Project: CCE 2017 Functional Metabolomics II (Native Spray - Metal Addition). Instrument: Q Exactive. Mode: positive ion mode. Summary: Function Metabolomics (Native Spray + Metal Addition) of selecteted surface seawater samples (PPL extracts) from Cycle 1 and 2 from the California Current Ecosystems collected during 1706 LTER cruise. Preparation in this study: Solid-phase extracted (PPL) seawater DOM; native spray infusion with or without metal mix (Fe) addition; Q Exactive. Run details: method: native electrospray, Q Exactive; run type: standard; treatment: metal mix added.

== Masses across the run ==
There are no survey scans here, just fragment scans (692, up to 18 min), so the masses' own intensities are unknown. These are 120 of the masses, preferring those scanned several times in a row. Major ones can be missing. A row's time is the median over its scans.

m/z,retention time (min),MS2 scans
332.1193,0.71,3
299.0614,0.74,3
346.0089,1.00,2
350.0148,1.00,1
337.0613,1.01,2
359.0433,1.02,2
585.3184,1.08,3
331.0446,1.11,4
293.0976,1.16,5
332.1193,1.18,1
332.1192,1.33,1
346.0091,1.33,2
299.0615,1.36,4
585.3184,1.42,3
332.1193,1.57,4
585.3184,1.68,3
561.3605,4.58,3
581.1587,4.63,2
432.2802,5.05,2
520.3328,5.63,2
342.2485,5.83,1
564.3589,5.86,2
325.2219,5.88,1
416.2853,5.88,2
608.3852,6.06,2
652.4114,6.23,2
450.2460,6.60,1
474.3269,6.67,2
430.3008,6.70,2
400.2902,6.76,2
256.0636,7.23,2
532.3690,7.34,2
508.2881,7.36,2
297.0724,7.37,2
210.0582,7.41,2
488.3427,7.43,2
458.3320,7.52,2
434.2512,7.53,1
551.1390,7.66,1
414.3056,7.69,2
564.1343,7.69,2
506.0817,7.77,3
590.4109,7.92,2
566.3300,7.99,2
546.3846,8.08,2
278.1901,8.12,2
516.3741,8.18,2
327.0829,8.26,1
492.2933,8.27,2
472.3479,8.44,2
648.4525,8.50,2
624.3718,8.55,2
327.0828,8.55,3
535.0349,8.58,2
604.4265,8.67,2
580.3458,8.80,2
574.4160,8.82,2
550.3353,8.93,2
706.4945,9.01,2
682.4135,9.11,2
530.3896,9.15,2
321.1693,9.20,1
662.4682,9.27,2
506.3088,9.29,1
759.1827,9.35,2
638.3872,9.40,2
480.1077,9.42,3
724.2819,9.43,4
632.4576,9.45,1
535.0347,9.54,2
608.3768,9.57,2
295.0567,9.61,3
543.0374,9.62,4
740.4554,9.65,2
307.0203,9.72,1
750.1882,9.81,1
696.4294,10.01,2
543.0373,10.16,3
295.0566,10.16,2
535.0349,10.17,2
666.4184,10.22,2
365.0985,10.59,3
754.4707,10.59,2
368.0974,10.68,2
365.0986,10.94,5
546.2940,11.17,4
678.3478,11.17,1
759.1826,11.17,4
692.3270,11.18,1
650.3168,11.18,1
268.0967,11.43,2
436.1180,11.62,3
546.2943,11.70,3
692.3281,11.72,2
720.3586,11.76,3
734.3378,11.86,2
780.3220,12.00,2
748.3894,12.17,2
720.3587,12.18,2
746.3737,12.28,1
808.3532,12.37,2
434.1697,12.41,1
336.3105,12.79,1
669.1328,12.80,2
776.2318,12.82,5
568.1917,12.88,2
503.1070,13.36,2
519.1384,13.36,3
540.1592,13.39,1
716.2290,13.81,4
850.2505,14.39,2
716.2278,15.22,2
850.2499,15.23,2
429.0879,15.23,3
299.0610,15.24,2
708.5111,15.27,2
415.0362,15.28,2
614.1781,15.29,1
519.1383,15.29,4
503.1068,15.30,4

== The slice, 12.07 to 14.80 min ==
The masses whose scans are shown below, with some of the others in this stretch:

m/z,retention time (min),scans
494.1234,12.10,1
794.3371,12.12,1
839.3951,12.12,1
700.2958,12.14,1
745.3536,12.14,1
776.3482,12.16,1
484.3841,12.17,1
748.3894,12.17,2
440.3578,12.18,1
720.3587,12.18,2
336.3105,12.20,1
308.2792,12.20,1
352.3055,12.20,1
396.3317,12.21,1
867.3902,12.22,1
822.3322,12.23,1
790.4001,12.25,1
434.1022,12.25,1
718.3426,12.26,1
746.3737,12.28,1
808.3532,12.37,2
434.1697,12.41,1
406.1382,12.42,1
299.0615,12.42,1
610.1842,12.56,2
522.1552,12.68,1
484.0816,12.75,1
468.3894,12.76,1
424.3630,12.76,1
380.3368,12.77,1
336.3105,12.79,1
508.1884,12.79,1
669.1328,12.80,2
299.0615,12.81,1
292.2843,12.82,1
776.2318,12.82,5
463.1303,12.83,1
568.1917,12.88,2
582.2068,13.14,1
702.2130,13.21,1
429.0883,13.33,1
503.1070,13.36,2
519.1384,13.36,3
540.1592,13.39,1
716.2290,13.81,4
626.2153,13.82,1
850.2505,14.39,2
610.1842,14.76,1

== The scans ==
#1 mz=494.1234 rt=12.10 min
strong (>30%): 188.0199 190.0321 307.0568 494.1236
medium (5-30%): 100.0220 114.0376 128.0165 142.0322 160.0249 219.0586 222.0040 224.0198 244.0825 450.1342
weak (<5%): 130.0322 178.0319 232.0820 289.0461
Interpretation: Likely formula C22H27N3O4S3 ([M+H]+, ion C22H28N3O4S3+). (p = 0.81).
Structure candidates for C22H27N3O4S3 [M+H]+, most likely first:
CC1(C(=O)O)CSC(C(C)(C)C(O)C2CSC(C3CSC(c4ccccc4C=O)=N3)N2)=N1 (in silico), p=0.07
CN1C(C(=O)C(C)(C)C2=NC(C)(C(=O)O)CS2)CSC1C1CSC(c2ccccc2O)=N1 (in silico), p=0.03
none of these, p=0.90
Annotated peaks:
m/z 494.1236 precursor
m/z 450.1342 C21H28N3O2S3+ (loss of CO2)
m/z 307.0568 C14H15N2O2S2+ (loss of C8H13NO2S)
m/z 289.0461 C14H13N2OS2+
m/z 244.0825 C11H18NOS2+
m/z 232.0820 C10H18NOS2+
m/z 224.0198 C10H10NOS2+
m/z 222.0040 C10H8NOS2+
m/z 219.0586 C11H11N2OS+
m/z 190.0321 C10H8NOS+
m/z 188.0199 C7H10NOS2+
m/z 178.0319 C9H8NOS+
m/z 160.0249 C6H10NS2+
m/z 142.0322 C6H8NOS+
m/z 130.0322 C5H8NOS+
m/z 128.0165 C5H6NOS+
m/z 114.0376 C5H8NS+
m/z 100.0220 C4H6NS+

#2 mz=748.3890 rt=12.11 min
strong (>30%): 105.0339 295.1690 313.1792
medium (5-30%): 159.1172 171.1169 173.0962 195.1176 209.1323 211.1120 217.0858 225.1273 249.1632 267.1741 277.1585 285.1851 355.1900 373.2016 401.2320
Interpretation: Likely formula C39H54O13 ([M+NH4]+, ion C39H58NO13+). (p = 0.92).
Annotated peaks:
m/z 401.2320 C24H33O5+
m/z 373.2016 C22H29O5+
m/z 355.1900 C22H27O4+
m/z 313.1792 C20H25O3+
m/z 295.1690 C20H23O2+
m/z 285.1851 C19H25O2+
m/z 277.1585 C20H21O+
m/z 267.1741 C19H23O+
m/z 249.1632 C19H21+
m/z 225.1273 C16H17O+
m/z 217.0858 C13H13O3+
m/z 211.1120 C15H15O+
m/z 209.1323 C16H17+
m/z 195.1176 C15H15+
m/z 173.0962 C12H13O+
m/z 171.1169 C13H15+
m/z 159.1172 C12H15+
m/z 105.0339 C7H5O+

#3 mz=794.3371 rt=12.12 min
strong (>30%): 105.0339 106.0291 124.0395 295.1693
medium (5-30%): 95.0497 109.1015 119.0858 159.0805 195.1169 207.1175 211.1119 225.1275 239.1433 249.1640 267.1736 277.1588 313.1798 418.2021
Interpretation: Likely formula C42H51NO14 ([M+H]+, ion C42H52NO14+). (p = 0.77).
Annotated peaks:
m/z 418.2021 C26H28NO4+
m/z 313.1798 C20H25O3+
m/z 295.1693 C20H23O2+
m/z 277.1588 C20H21O+
m/z 249.1640 C19H21+
m/z 239.1433 C17H19O+
m/z 225.1275 C16H17O+
m/z 211.1119 C15H15O+
m/z 207.1175 C16H15+
m/z 195.1169 C15H15+
m/z 159.0805 C11H11O+
m/z 124.0395 C6H6NO2+
m/z 119.0858 C9H11+
m/z 109.1015 C8H13+
m/z 106.0291 C6H4NO+
m/z 105.0339 C7H5O+
m/z 95.0497 C6H7O+

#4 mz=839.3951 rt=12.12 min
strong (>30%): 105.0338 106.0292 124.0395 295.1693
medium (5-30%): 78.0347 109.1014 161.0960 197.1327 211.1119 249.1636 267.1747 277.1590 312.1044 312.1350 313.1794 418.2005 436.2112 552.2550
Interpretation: Tentative composition C44H59N2O14+. (p = 0.51).
Annotated peaks:
m/z 436.2112 C26H30NO5+
m/z 313.1794 C20H25O3+
m/z 295.1693 C20H23O2+
m/z 277.1590 C20H21O+
m/z 267.1747 C19H23O+
m/z 249.1636 C19H21+
m/z 211.1119 C15H15O+
m/z 197.1327 C15H17+
m/z 161.0960 C11H13O+
m/z 124.0395 C6H6NO2+
m/z 109.1014 C8H13+
m/z 106.0292 C6H4NO+
m/z 105.0338 C7H5O+
m/z 78.0347 C5H4N+

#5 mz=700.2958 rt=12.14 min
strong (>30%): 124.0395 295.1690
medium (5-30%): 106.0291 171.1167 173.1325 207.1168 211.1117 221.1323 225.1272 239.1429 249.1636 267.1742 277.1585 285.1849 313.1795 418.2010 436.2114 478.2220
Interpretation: Tentatively Jatrophane 1, C=C1C(OC(C)=O)CC(OC(=O)c2cccnc2)C(C)(C)C=CC(C)C(=O)C2(OC(C)=O)CC(C)(OC(C)=O)C(OC(C)=O)C2C1OC(C)=O or a related isomer (C36H45NO13, [M+H]+). (p = 0.50).
Annotated peaks:
m/z 478.2220 C28H32NO6+
m/z 436.2114 C26H30NO5+
m/z 418.2010 C26H28NO4+
m/z 313.1795 C20H25O3+
m/z 295.1690 C20H23O2+
m/z 285.1849 C19H25O2+
m/z 277.1585 C20H21O+
m/z 267.1742 C19H23O+
m/z 249.1636 C19H21+
m/z 239.1429 C17H19O+
m/z 225.1272 C16H17O+
m/z 221.1323 C17H17+
m/z 211.1117 C15H15O+
m/z 207.1168 C16H15+
m/z 173.1325 C13H17+
m/z 171.1167 C13H15+
m/z 124.0395 C6H6NO2+
m/z 106.0291 C6H4NO+

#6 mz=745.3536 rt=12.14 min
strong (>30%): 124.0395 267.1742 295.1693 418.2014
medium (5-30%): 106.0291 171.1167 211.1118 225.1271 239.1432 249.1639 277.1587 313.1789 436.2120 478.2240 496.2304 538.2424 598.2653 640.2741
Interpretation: Low-mass fragments fit 171.1167 C13H15+. Candidate ion formulas, none certain: C38H53N2O13+ 0.09.

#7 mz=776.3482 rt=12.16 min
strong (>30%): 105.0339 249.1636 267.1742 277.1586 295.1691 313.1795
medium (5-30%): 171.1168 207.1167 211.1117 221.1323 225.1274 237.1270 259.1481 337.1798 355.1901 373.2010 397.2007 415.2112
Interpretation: Likely formula C39H50O15 ([M+NH4]+, ion C39H54NO15+). (p = 0.97).
Annotated peaks:
m/z 415.2112 C24H31O6+
m/z 397.2007 C24H29O5+
m/z 373.2010 C22H29O5+
m/z 355.1901 C22H27O4+
m/z 337.1798 C22H25O3+
m/z 313.1795 C20H25O3+
m/z 295.1691 C20H23O2+
m/z 277.1586 C20H21O+
m/z 267.1742 C19H23O+
m/z 259.1481 C20H19+
m/z 249.1636 C19H21+
m/z 237.1270 C17H17O+
m/z 225.1274 C16H17O+
m/z 221.1323 C17H17+
m/z 211.1117 C15H15O+
m/z 207.1167 C16H15+
m/z 171.1168 C13H15+
m/z 105.0339 C7H5O+

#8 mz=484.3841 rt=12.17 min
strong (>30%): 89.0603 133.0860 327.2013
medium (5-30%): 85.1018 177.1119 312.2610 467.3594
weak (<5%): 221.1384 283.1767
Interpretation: Tentatively CCCCCCCCCCOCCOCCOCCOCCOCCOCCOCCO or a related isomer (C24H50O8, [M+NH4]+). (p = 0.64). Likely class: Organooxygen compounds.
Annotated peaks:
m/z 467.3594 C24H51O8+ (loss of NH3)
m/z 327.2013 C14H31O8+ (loss of C10H23N)
m/z 283.1767 C12H27O7+
m/z 221.1384 C10H21O5+
m/z 177.1119 C8H17O4+
m/z 133.0860 C6H13O3+
m/z 89.0603 C4H9O2+
m/z 85.1018 C6H13+

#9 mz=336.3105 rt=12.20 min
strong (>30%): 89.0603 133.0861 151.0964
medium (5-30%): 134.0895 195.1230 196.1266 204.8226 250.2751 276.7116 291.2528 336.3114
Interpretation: Likely Triethylene Glycol Monododecyl Ether, CCCCCCCCCCCCOCCOCCOCCO or a close isomer (C18H38O4, [M+NH4]+). (p = 0.75). Likely class: Organooxygen compounds.
Annotated peaks:
m/z 336.3114 precursor
m/z 291.2528 C16H35O4+ (loss of C2H7N)
m/z 151.0964 C6H15O4+ (loss of C12H27N)

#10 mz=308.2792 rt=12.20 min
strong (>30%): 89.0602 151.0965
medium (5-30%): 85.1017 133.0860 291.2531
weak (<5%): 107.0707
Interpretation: Tentatively 2-[2-(2-decoxyethoxy)ethoxy]ethanol, CCCCCCCCCCOCCOCCOCCO or a related isomer (C16H34O4, [M+NH4]+). (p = 0.56). Likely class: Organooxygen compounds.
Annotated peaks:
m/z 291.2531 C16H35O4+ (loss of NH3)
m/z 151.0965 C6H15O4+ (loss of C10H23N)
m/z 107.0707 C4H11O3+
m/z 85.1017 C6H13+

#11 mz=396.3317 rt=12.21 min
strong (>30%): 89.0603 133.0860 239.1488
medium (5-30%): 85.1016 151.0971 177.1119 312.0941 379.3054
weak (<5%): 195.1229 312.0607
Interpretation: Tentatively 2-[2-[2-[2-(2-decoxyethoxy)ethoxy]ethoxy]ethoxy]ethanol, CCCCCCCCCCOCCOCCOCCOCCOCCO or a related isomer (C20H42O6, [M+NH4]+). (p = 0.57). Likely class: Organooxygen compounds.
Annotated peaks:
m/z 379.3054 C20H43O6+ (loss of NH3)
m/z 239.1488 C10H23O6+ (loss of C10H23N)
m/z 195.1229 C8H19O5+
m/z 177.1119 C8H17O4+
m/z 151.0971 C6H15O4+
m/z 133.0860 C6H13O3+
m/z 89.0603 C4H9O2+
m/z 85.1016 C6H13+

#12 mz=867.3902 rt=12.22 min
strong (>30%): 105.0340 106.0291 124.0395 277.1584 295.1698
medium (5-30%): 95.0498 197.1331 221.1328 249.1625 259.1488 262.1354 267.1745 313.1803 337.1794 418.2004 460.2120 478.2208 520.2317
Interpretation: Tentative composition C45H59N2O15+. (p = 0.59).
Annotated peaks:
m/z 520.2317 C27H36O10+•
m/z 478.2208 C25H34O9+•
m/z 460.2120 C28H30NO5+
m/z 337.1794 C22H25O3+
m/z 313.1803 C20H25O3+
m/z 295.1698 C20H23O2+
m/z 277.1584 C20H21O+
m/z 267.1745 C19H23O+
m/z 259.1488 C20H19+
m/z 221.1328 C17H17+
m/z 197.1331 C15H17+
m/z 124.0395 C6H6NO2+
m/z 106.0291 C6H4NO+
m/z 105.0340 C7H5O+
m/z 95.0498 C6H7O+

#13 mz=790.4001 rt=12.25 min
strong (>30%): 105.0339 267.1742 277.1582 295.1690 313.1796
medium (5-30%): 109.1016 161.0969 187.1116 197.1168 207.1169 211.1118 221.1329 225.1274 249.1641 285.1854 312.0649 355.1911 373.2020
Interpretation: Tentative composition C41H60NO14+. (p = 0.59).
Structure candidates for C41H56O14 [M+NH4]+, most likely first:
C=C1C(OC(C)=O)C(OC(C)=O)C(OC(C)=O)C(C)(C)C=CC(C)C(OC(=O)c2ccccc2)C2(O)CC(C)(OC(C)=O)C(OC(C)=O)C2C1OCC(C)C, p=0.15
C=C1C(OC(=O)c2ccccc2)C(OC(C)=O)C(OC(C)=O)C(C)(C)C=CC(C)C(OC(C)=O)C2(O)CC(C)(OC(C)=O)C(OC(C)=O)C2C1OCC(C)C, p=0.14
none of these, p=0.71
Annotated peaks:
m/z 373.2020 C22H29O5+
m/z 355.1911 C22H27O4+
m/z 313.1796 C20H25O3+
m/z 295.1690 C20H23O2+
m/z 285.1854 C19H25O2+
m/z 277.1582 C20H21O+
m/z 267.1742 C19H23O+
m/z 249.1641 C19H21+
m/z 225.1274 C16H17O+
m/z 221.1329 C17H17+
m/z 211.1118 C15H15O+
m/z 207.1169 C16H15+
m/z 197.1168 C11H17O3+
m/z 187.1116 C13H15O+
m/z 161.0969 C11H13O+
m/z 109.1016 C8H13+
m/z 105.0339 C7H5O+

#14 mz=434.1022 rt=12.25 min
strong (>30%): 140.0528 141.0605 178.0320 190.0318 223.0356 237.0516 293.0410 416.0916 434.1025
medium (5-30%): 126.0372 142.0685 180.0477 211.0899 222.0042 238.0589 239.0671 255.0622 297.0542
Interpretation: Neutral losses: H2O to 416.0916. Candidate ion formulas, none certain: C19H20N3O7S+ 0.69. If right, neutral C19H19N3O7S, [M+H]+. Assuming C19H20N3O7S+: fragments: 416.0916 C19H18N3O6S+, 297.0542 C12H13N2O5S+, 293.0410 C12H9N2O7+, 255.0622 C10H11N2O6+, 239.0671 C10H11N2O5+, 237.0516 C10H9N2O5+, 223.0356 C9H7N2O5+, 211.0899 C10H15N2OS+, 190.0318 C10H8NOS+, 180.0477 C9H10NOS+, 178.0320 C9H8NOS+, 142.0685 C7H12NS+, 140.0528 C7H10NS+, 126.0372 C6H8NS+.

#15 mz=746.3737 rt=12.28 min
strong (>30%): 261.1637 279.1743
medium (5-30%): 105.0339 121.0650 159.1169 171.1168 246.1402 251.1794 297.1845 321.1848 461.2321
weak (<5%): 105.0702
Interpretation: Low-mass fragments fit 171.1168 C13H15+, 159.1169 C12H15+. Candidate ion formulas, none certain: C39H56NO13+ 0.38.

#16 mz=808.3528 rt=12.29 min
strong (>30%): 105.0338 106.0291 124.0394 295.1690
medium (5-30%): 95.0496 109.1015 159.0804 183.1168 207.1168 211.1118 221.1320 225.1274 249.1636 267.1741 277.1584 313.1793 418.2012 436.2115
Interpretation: Tentatively Jatrophane 3, C=C1C(OC(=O)C(C)C)C(O)C(OC(=O)c2cccnc2)C(C)(C)C=CC(C)C(OC(C)=O)C2(O)CC(C)(OC(C)=O)C(OC(=O)c3ccccc3)C2C1OC(C)=O or a related isomer (C43H53NO14, [M+H]+). (p = 0.50). Likely class: Prenol lipids.
Structure candidates for C43H53NO14 [M+H]+, most likely first:
Jatrophane 3, C=C1C(OC(=O)C(C)C)C(O)C(OC(=O)c2cccnc2)C(C)(C)C=CC(C)C(OC(C)=O)C2(O)CC(C)(OC(C)=O)C(OC(=O)c3ccccc3)C2C1OC(C)=O, p=0.13
none of these, p=0.87
Annotated peaks:
m/z 436.2115 C26H30NO5+
m/z 418.2012 C26H28NO4+
m/z 313.1793 C20H25O3+
m/z 295.1690 C20H23O2+
m/z 277.1584 C20H21O+
m/z 267.1741 C19H23O+
m/z 249.1636 C19H21+
m/z 225.1274 C16H17O+
m/z 221.1320 C17H17+
m/z 211.1118 C15H15O+
m/z 207.1168 C16H15+
m/z 183.1168 C14H15+
m/z 159.0804 C11H11O+
m/z 124.0394 C6H6NO2+
m/z 109.1015 C8H13+
m/z 106.0291 C6H4NO+
m/z 105.0338 C7H5O+
m/z 95.0496 C6H7O+

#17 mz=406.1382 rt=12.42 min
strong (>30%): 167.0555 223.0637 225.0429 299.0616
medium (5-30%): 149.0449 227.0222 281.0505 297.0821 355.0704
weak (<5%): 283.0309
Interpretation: Reads as siloxane background ion. (p = 0.95)

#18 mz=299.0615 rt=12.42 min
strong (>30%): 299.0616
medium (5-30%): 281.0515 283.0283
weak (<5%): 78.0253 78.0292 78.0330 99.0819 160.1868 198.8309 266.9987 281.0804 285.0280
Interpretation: Reads as metal adduct ion. (p = 0.75)

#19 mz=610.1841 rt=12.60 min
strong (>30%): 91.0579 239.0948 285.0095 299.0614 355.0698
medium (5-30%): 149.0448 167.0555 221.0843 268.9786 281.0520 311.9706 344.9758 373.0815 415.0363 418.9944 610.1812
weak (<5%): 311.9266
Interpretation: Reads as siloxane background ion. (p = 0.95)

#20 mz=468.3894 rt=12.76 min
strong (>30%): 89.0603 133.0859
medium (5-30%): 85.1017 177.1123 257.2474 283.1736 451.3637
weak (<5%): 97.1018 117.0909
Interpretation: Likely formula C24H50O7 ([M+NH4]+, ion C24H54NO7+). (p = 0.81). Likely class: Organooxygen compounds.
Structure candidates for C24H50O7 [M+NH4]+, most likely first:
Hexaethylene glycol monododecyl ether, CCCCCCCCCCCCOCCOCCOCCOCCOCCOCCO, p=0.38
CCCCCCCCCCC(C)OCCOCCOCCOCCOCCOCCO (in silico), p=0.05
none of these, p=0.57
Annotated peaks:
m/z 451.3637 C24H51O7+ (loss of NH3)
m/z 257.2474 C16H33O2+
m/z 117.0909 C6H13O2+
m/z 97.1018 C7H13+
m/z 85.1017 C6H13+

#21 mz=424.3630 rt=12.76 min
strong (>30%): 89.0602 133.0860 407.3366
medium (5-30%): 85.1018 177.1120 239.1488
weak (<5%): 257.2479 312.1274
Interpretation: Likely Laureth-5, CCCCCCCCCCCCOCCOCCOCCOCCOCCO or a close isomer (C22H46O6, [M+NH4]+). (p = 0.82). Likely class: Organooxygen compounds.
Annotated peaks:
m/z 407.3366 C22H47O6+ (loss of NH3)
m/z 239.1488 C10H23O6+ (loss of C12H27N)
m/z 85.1018 C6H13+

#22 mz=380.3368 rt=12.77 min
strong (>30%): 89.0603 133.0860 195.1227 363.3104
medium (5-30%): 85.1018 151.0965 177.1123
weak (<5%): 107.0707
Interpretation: Likely 3,6,9,12-Tetraoxatetracosan-1-ol, CCCCCCCCCCCCOCCOCCOCCOCCO or a close isomer (C20H42O5, [M+NH4]+). (p = 0.83). Likely class: Organooxygen compounds.
Annotated peaks:
m/z 363.3104 C20H43O5+ (loss of NH3)
m/z 195.1227 C8H19O5+ (loss of C12H27N)
m/z 151.0965 C6H15O4+
m/z 107.0707 C4H11O3+
m/z 85.1018 C6H13+

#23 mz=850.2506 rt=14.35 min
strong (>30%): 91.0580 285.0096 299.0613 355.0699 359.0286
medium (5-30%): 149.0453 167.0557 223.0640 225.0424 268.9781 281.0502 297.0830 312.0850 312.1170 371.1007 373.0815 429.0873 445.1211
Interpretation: Reads as siloxane background ion. (p = 0.95)

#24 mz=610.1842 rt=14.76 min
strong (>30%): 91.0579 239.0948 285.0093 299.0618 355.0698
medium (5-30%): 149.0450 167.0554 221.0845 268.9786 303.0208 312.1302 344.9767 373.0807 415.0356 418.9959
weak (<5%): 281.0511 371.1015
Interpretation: Reads as siloxane background ion. (p = 0.95)

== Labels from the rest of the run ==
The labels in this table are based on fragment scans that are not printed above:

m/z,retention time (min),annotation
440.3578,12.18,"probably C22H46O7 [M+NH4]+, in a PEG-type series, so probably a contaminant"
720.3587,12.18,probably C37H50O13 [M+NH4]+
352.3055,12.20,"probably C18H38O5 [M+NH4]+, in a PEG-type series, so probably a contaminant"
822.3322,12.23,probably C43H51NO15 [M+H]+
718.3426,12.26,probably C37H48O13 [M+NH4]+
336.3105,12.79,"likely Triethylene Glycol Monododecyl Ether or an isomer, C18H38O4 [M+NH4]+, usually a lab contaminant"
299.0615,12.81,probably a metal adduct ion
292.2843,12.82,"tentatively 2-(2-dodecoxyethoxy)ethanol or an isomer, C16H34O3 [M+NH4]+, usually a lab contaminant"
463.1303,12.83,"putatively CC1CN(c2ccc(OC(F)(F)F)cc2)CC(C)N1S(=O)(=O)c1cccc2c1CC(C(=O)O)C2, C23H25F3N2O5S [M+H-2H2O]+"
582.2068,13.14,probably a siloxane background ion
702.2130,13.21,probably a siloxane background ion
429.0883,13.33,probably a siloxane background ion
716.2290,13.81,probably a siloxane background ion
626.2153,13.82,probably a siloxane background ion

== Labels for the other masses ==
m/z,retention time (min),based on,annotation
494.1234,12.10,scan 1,probably C22H27N3O4S3 [M+H]+
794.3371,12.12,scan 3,probably C42H51NO14 [M+H]+
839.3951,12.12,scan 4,tentatively C44H59N2O14+
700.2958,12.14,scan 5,"tentatively Jatrophane 1 or an isomer, C36H45NO13 [M+H]+"
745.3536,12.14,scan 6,no label
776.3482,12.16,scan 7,probably C39H50O15 [M+NH4]+
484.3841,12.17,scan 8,"tentatively CCCCCCCCCCOCCOCCOCCOCCOCCOCCOCCO or an isomer, C24H50O8 [M+NH4]+, usually a lab contaminant"
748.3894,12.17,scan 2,probably C39H54O13 [M+NH4]+
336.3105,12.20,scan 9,"likely Triethylene Glycol Monododecyl Ether or an isomer, C18H38O4 [M+NH4]+, usually a lab contaminant"
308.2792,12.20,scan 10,"tentatively 2-[2-(2-decoxyethoxy)ethoxy]ethanol or an isomer, C16H34O4 [M+NH4]+, usually a lab contaminant"
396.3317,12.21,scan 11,"tentatively 2-[2-[2-[2-(2-decoxyethoxy)ethoxy]ethoxy]ethoxy]ethanol or an isomer, C20H42O6 [M+NH4]+, usually a lab contaminant"
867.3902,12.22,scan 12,tentatively C45H59N2O15+
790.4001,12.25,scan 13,tentatively C41H60NO14+
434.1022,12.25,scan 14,no label
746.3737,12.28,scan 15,no label
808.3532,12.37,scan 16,"tentatively Jatrophane 3 or an isomer, C43H53NO14 [M+H]+"
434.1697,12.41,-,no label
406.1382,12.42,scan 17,probably a siloxane background ion
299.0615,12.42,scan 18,probably a metal adduct ion
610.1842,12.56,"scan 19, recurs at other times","probably a siloxane background ion (perhaps background, or a peak's tail)"
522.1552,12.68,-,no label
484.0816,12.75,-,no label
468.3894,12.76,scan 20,"probably C24H50O7 [M+NH4]+, in a PEG-type series, so probably a contaminant"
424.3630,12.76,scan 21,"likely Laureth-5 or an isomer, C22H46O6 [M+NH4]+, usually a lab contaminant"
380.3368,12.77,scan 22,"likely 3,6,9,12-Tetraoxatetracosan-1-ol or an isomer, C20H42O5 [M+NH4]+, usually a lab contaminant"
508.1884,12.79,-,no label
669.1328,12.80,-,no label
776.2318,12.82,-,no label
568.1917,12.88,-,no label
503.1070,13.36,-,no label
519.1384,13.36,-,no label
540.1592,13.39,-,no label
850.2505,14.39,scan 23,probably a siloxane background ion
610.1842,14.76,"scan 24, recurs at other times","probably a siloxane background ion (perhaps background, or a peak's tail)"